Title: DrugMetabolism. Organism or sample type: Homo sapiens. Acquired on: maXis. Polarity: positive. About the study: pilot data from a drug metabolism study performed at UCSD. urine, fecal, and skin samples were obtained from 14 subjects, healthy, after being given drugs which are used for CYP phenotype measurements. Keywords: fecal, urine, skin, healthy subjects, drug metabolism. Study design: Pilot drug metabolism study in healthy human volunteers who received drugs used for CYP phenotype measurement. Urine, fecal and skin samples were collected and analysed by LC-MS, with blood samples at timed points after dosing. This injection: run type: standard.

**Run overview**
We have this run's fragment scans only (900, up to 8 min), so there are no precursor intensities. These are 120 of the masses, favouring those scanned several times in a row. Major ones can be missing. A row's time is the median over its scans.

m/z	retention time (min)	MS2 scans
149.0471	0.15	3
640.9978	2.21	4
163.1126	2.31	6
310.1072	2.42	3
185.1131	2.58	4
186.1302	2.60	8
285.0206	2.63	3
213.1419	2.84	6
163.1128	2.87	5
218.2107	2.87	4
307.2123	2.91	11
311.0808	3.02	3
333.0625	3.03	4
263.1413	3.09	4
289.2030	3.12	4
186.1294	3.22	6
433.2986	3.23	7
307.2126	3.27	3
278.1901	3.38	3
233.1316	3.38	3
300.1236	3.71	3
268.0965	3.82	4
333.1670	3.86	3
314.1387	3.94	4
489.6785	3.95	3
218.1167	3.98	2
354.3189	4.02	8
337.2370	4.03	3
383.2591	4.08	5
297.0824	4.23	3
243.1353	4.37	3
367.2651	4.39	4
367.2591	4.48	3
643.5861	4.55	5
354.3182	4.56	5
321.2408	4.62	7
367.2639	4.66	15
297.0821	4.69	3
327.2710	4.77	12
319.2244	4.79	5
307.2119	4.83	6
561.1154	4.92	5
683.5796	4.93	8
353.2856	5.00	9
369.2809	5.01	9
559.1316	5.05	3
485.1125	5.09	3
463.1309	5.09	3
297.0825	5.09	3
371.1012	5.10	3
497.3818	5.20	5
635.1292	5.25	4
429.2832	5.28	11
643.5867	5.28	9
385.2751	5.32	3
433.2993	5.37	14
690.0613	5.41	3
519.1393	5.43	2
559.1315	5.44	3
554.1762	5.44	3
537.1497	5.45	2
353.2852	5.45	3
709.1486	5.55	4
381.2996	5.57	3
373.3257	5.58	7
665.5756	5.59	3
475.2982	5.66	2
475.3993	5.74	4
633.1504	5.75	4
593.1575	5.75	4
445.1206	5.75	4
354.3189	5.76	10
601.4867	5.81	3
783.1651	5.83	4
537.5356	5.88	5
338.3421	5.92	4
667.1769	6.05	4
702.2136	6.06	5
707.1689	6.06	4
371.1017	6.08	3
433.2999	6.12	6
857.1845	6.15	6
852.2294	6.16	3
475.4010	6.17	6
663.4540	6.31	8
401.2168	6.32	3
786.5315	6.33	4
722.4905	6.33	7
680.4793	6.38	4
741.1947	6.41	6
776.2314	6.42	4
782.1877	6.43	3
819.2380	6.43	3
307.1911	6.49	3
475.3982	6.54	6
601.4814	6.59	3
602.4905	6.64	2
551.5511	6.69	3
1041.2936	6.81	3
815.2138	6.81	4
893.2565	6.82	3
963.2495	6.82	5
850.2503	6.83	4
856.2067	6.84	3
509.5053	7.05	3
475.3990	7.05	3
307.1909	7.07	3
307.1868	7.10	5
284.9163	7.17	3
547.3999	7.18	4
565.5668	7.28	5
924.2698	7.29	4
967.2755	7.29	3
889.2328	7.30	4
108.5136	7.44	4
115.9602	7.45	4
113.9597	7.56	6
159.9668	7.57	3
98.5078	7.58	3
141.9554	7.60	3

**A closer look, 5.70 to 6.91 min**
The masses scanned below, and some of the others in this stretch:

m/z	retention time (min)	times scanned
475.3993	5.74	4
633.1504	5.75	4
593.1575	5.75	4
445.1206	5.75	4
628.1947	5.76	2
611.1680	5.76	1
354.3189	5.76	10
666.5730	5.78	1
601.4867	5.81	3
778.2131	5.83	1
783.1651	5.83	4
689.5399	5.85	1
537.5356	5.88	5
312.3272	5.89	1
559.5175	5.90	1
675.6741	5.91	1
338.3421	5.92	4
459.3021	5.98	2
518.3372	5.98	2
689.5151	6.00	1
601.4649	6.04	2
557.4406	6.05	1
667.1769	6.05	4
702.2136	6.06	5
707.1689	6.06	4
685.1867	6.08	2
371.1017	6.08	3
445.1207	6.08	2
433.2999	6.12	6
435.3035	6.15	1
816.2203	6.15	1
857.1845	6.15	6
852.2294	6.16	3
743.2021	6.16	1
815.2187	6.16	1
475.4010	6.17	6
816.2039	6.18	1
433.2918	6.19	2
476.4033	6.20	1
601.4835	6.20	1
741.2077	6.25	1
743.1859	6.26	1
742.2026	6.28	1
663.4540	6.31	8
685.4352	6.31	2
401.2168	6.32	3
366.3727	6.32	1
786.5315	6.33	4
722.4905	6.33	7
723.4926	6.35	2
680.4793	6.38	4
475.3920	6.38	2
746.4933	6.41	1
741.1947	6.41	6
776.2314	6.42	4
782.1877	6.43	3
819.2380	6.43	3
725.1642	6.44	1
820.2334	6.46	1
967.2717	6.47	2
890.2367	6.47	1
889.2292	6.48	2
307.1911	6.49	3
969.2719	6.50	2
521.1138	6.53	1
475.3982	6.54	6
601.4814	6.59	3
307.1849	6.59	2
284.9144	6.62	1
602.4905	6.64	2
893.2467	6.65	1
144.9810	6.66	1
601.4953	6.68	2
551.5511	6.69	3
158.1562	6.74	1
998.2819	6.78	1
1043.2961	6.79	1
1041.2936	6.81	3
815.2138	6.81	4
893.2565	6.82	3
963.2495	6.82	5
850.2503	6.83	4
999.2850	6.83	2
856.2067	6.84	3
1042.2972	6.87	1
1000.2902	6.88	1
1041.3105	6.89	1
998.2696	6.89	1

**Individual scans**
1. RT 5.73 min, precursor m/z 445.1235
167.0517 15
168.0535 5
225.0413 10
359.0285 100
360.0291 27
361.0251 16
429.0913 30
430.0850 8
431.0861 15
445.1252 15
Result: Reads as siloxane background ion.

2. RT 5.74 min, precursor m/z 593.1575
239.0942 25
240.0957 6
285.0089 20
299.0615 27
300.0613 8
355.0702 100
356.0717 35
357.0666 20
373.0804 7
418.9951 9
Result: Reads as siloxane background ion.

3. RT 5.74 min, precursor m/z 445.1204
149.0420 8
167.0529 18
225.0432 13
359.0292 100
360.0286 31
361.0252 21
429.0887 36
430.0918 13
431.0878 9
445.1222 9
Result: Reads as siloxane background ion.

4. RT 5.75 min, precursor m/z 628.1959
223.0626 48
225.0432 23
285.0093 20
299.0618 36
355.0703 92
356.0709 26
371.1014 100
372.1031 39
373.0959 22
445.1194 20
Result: Reads as siloxane background ion.

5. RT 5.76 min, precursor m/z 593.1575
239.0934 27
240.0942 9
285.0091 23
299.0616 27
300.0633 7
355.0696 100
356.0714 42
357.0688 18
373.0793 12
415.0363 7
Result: Reads as siloxane background ion.

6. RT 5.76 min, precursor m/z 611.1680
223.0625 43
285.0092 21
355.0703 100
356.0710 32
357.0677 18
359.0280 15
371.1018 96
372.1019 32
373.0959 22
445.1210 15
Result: Reads as siloxane background ion.

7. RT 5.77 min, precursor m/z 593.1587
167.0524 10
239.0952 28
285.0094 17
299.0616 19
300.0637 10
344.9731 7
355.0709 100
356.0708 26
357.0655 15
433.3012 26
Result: Reads as siloxane background ion. A better scan would help confirm this.

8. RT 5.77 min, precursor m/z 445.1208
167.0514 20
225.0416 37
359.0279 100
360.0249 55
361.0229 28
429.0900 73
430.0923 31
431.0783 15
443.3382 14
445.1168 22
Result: Reads as siloxane background ion.

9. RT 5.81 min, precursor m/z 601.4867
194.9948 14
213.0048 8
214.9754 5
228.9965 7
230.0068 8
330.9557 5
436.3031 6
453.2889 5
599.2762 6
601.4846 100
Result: Ion formula probably C36H66NaO5+. This ion alone may not settle the call.

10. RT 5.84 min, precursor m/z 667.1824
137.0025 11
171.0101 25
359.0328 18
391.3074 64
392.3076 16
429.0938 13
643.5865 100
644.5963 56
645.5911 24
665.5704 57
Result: Ion formula probably C30H35O17+. A better scan would help confirm this. Much of the strong signal is not assigned to this ion.

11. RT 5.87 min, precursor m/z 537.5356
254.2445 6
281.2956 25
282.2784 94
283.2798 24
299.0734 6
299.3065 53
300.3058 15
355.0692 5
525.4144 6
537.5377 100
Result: [M+H]+ of C34H68N2O2; a weak lead is N-[2-(hexadecanoylamino)ethyl]hexadecanamide, CCCCCCCCCCCCCCCC(=O)NCCNC(=O)CCCCCCCCCCCCCCC or something close to it. A better scan would help confirm this.
Peak formulas, by exact mass: 537.5377: C34H69N2O2+ precursor | 299.3065: C18H39N2O+ | 282.2784: C18H36NO+ | 281.2956: C18H37N2+ | 254.2445: C16H32NO+

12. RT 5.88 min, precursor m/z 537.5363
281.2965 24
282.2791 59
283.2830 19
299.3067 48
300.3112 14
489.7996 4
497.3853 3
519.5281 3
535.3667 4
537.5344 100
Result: [M+H]+ of C34H68N2O2; a weak lead is N-[2-(hexadecanoylamino)ethyl]hexadecanamide, CCCCCCCCCCCCCCCC(=O)NCCNC(=O)CCCCCCCCCCCCCCC or something close to it. Class: Fatty Acyls.
Peak formulas, by exact mass: 537.5344: C34H69N2O2+ precursor | 519.5281: C34H67N2O+ (H2O lost) | 299.3067: C18H39N2O+ | 282.2791: C18H36NO+ | 281.2965: C18H37N2+

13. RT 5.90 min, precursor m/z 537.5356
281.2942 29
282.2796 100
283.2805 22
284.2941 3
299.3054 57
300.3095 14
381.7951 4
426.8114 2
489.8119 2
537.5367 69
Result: [M+H]+ of C34H68N2O2; a weak lead is N-[2-(hexadecanoylamino)ethyl]hexadecanamide, CCCCCCCCCCCCCCCC(=O)NCCNC(=O)CCCCCCCCCCCCCCC or something close to it.
Peak formulas, by exact mass: 537.5367: C34H69N2O2+ precursor | 299.3054: C18H39N2O+ | 282.2796: C18H36NO+ | 281.2942: C18H37N2+

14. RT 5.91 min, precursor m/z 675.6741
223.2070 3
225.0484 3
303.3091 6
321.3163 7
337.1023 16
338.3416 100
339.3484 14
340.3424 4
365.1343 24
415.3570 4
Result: Probably FA 22:1 amide, C22H43NO, as [2M+H]+. This ion alone may not settle the call.
Peak formulas, by exact mass: 338.3416: C22H44NO+ | 321.3163: C22H41O+

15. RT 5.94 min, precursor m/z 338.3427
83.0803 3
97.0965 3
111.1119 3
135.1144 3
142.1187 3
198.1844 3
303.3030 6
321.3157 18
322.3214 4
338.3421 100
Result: Appears at about the same time as scan 14, and together they fit one molecule, C22H43NO, as [2M+H]+ there and [M+H]+ here. A weak lead: FA 22:1 amide, C22H43NO, [M+H]+. A better scan would help confirm this.
Peak formulas, by exact mass: 338.3421: C22H44NO+ precursor | 321.3157: C22H41O+ (NH3 lost) | 303.3030: C22H39+ (H2O + NH3 lost) | 198.1844: C12H24NO+ (C10H20 lost)

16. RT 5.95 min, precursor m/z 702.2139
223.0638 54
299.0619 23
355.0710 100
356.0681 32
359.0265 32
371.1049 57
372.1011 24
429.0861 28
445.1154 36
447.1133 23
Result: Reads as siloxane background ion. A better scan would help confirm this.

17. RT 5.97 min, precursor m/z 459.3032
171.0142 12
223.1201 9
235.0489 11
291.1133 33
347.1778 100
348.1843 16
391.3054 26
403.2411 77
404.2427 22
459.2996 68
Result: Ion formula probably C30H39N2O2+. A better scan would help confirm this.

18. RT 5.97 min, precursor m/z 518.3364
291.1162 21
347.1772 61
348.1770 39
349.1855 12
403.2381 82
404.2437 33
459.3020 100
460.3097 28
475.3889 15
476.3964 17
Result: Ion formula probably C30H49NO4P+. A better scan would help confirm this.
Possible structures for C30H45O4P [M+NH4]+ (probability): CC(=O)OP(Oc1ccc(C(C)(C)C)cc1C(C)(C)C)Oc1ccc(C(C)(C)C)cc1C(C)(C)C (in silico): 0.12 | not listed: 0.88
Peak formulas, by exact mass: 459.3020: C28H44O3P+ (C2H5NO lost) | 403.2381: C24H36O3P+ (C6H13NO lost) | 347.1772: C20H28O3P+ (C10H21NO lost) | 291.1162: C16H20O3P+

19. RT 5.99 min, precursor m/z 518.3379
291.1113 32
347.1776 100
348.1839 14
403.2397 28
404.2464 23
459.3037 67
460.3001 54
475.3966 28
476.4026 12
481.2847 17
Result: Ion formula probably C30H49NO4P+.
Peak formulas, by exact mass: 460.3001: C27H43NO3P+ (C3H6O lost) | 459.3037: C28H44O3P+ (C2H5NO lost) | 403.2397: C24H36O3P+ (C6H13NO lost) | 347.1776: C20H28O3P+ (C10H21NO lost) | 291.1113: C16H20O3P+

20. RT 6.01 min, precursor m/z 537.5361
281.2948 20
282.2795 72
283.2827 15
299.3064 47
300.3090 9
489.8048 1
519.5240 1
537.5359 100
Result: [M+H]+ of C34H68N2O2; a weak lead is N-[2-(hexadecanoylamino)ethyl]hexadecanamide, CCCCCCCCCCCCCCCC(=O)NCCNC(=O)CCCCCCCCCCCCCCC or something close to it.
Peak formulas, by exact mass: 537.5359: C34H69N2O2+ precursor | 299.3064: C18H39N2O+ | 282.2795: C18H36NO+ | 281.2948: C18H37N2+

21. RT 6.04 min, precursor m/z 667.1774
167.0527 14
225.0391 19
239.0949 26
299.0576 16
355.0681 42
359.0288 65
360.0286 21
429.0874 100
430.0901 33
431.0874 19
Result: Reads as siloxane background ion.

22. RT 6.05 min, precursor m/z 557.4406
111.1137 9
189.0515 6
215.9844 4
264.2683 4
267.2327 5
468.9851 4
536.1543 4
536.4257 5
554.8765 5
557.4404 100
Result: Ion formula probably C30H62NaO7+. This ion alone may not settle the call.

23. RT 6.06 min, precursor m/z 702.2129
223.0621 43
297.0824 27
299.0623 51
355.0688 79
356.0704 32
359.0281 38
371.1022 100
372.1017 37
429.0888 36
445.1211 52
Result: Reads as siloxane background ion.

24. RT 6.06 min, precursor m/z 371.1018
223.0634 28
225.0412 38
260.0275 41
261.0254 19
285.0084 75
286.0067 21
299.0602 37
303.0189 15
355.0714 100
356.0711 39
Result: Reads as siloxane background ion.

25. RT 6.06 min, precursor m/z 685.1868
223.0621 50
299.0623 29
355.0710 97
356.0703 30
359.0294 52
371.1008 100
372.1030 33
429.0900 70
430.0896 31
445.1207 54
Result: Reads as siloxane background ion.

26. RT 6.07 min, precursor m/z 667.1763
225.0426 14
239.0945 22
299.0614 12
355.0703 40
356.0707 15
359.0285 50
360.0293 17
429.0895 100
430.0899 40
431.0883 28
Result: Reads as siloxane background ion.

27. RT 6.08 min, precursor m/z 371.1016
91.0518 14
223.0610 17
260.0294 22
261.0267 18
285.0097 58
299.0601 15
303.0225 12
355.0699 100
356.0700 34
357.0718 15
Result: Reads as siloxane background ion.

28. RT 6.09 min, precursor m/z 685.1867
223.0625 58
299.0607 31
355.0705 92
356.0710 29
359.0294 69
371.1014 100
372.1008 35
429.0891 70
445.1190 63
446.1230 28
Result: Reads as siloxane background ion.

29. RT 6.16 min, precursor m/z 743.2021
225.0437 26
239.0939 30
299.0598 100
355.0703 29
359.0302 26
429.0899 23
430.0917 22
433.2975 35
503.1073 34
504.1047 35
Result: Ion formula probably C32H39O20+.
Peak formulas, by exact mass: 503.1073: C13H27O20+ | 429.0899: C14H21O15+ | 299.0598: C9H15O11+

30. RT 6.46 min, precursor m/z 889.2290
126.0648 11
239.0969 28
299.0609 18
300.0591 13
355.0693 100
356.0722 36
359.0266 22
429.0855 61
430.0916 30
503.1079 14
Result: Reads as siloxane background ion.

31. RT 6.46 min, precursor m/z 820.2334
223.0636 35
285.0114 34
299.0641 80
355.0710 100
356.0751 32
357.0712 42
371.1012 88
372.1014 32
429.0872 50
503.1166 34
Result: Reads as siloxane background ion. A better scan would help confirm this.

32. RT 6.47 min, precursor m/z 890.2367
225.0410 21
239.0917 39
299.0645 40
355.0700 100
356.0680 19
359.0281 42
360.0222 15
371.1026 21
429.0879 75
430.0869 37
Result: Reads as siloxane background ion.

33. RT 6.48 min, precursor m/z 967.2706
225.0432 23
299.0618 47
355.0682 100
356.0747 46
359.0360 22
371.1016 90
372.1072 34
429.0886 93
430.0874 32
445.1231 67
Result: Reads as siloxane background ion.

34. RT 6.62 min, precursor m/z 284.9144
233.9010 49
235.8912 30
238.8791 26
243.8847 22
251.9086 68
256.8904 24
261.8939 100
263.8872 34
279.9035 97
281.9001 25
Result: Reads as inorganic or metal-containing ion. A better scan would help confirm this.

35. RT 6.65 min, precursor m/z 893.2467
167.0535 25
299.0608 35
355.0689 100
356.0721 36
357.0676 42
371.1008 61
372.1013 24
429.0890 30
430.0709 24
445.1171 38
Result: Reads as siloxane background ion. A better scan would help confirm this.

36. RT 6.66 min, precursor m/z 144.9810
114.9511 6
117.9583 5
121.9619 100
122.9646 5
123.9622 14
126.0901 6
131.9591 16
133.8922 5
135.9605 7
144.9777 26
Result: Reads as inorganic or metal-containing ion.

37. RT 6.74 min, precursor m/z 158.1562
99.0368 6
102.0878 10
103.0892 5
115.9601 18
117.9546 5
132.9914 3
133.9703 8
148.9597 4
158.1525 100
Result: Reads as inorganic or metal-containing ion. A better scan would help confirm this.

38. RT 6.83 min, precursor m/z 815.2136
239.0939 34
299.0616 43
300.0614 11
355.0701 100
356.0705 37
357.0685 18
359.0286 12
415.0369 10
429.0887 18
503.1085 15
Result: Reads as siloxane background ion.

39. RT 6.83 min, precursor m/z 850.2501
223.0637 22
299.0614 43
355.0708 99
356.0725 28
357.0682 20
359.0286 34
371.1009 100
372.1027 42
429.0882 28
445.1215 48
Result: Reads as siloxane background ion.

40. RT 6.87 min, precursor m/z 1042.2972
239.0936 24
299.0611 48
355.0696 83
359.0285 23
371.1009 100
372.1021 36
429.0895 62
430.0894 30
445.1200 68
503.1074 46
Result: Reads as siloxane background ion.

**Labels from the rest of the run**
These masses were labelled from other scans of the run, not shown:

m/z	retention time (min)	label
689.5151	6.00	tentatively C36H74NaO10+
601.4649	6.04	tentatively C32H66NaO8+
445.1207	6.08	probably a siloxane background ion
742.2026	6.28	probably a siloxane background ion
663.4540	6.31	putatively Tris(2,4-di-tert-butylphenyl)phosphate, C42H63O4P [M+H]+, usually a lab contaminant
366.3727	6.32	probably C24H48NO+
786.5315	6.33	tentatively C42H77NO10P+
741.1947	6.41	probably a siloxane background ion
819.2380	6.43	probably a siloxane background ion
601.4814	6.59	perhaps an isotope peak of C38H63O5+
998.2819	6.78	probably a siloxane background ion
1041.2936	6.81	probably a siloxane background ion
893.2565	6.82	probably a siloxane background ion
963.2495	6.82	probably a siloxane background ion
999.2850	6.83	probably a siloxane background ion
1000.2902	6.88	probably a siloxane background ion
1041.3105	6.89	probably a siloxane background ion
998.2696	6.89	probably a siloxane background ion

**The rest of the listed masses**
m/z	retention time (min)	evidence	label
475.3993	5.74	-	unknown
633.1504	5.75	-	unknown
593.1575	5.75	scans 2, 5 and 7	probably a siloxane background ion
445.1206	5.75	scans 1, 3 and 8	probably a siloxane background ion
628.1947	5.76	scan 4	probably a siloxane background ion
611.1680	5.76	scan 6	probably a siloxane background ion
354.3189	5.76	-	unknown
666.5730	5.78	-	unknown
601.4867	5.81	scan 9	tentatively C36H66NaO5+
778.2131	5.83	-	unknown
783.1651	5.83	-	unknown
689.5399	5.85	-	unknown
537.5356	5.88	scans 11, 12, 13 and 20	tentatively N-[2-(hexadecanoylamino)ethyl]hexadecanamide or an isomer, C34H68N2O2 [M+H]+, usually a lab contaminant
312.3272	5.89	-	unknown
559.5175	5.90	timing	probably [M+Na]+ of the molecule that gives 537.5356 (tentatively N-[2-(hexadecanoylamino)ethyl]hexadecanamide or an isomer), usually a lab contaminant
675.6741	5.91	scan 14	likely FA 22:1 amide, C22H43NO [2M+H]+, usually a lab contaminant
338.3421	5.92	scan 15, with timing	probably [M+H]+ of the molecule that gives 675.6741 (likely FA 22:1 amide), usually a lab contaminant
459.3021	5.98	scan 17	tentatively C30H39N2O2+
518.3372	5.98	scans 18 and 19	tentatively C30H49NO4P+
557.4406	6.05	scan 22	tentatively C30H62NaO7+
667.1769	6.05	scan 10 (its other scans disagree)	tentatively C30H35O17+ (the spectrum may be mixed)
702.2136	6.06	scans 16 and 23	probably a siloxane background ion
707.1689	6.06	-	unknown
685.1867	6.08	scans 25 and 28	probably a siloxane background ion
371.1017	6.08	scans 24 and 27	probably a siloxane background ion
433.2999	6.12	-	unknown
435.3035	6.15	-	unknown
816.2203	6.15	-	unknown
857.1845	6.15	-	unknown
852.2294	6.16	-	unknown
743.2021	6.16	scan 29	tentatively C32H39O20+
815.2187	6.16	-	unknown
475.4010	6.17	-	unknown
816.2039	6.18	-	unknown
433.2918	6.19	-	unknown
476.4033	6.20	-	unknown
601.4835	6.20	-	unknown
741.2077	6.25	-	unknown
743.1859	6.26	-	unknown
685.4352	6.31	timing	probably [M+Na]+ of the molecule that gives 663.4540 (putatively Tris(2,4-di-tert-butylphenyl)phosphate), usually a lab contaminant
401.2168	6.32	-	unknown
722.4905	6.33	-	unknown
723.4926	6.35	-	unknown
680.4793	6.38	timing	probably [M+NH4]+ of the molecule that gives 663.4540 (putatively Tris(2,4-di-tert-butylphenyl)phosphate), usually a lab contaminant
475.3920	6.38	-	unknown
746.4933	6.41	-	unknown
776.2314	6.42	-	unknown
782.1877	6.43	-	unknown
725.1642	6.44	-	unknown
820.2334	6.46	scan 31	probably a siloxane background ion
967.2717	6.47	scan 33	probably a siloxane background ion
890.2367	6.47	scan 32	probably a siloxane background ion
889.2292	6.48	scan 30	probably a siloxane background ion
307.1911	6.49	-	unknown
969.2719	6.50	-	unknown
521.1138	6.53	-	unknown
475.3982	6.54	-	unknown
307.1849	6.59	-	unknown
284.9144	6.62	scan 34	probably an inorganic or metal-containing ion
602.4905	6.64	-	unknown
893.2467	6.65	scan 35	probably a siloxane background ion
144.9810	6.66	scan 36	probably an inorganic or metal-containing ion
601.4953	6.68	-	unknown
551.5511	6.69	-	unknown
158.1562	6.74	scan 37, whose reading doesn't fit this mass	unknown
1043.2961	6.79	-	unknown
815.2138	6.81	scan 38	probably a siloxane background ion
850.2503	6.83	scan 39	probably a siloxane background ion
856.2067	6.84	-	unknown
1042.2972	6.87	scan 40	probably a siloxane background ion

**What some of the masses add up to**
- At 5.88 min, 2 masses probably come from one molecule, tentatively N-[2-(hexadecanoylamino)ethyl]hexadecanamide or an isomer (C34H68N2O2), usually a lab contaminant: 537.5356 [M+H]+ and 559.5175 [M+Na]+.
- At 5.91 min, 2 masses probably come from one molecule, likely FA 22:1 amide (C22H43NO), usually a lab contaminant: 675.6741 [2M+H]+ and 338.3421 [M+H]+.
- At 6.31 min, 3 masses probably come from one molecule, putatively Tris(2,4-di-tert-butylphenyl)phosphate (C42H63O4P), usually a lab contaminant: 663.4540 [M+H]+, 685.4352 [M+Na]+ and 680.4793 [M+NH4]+.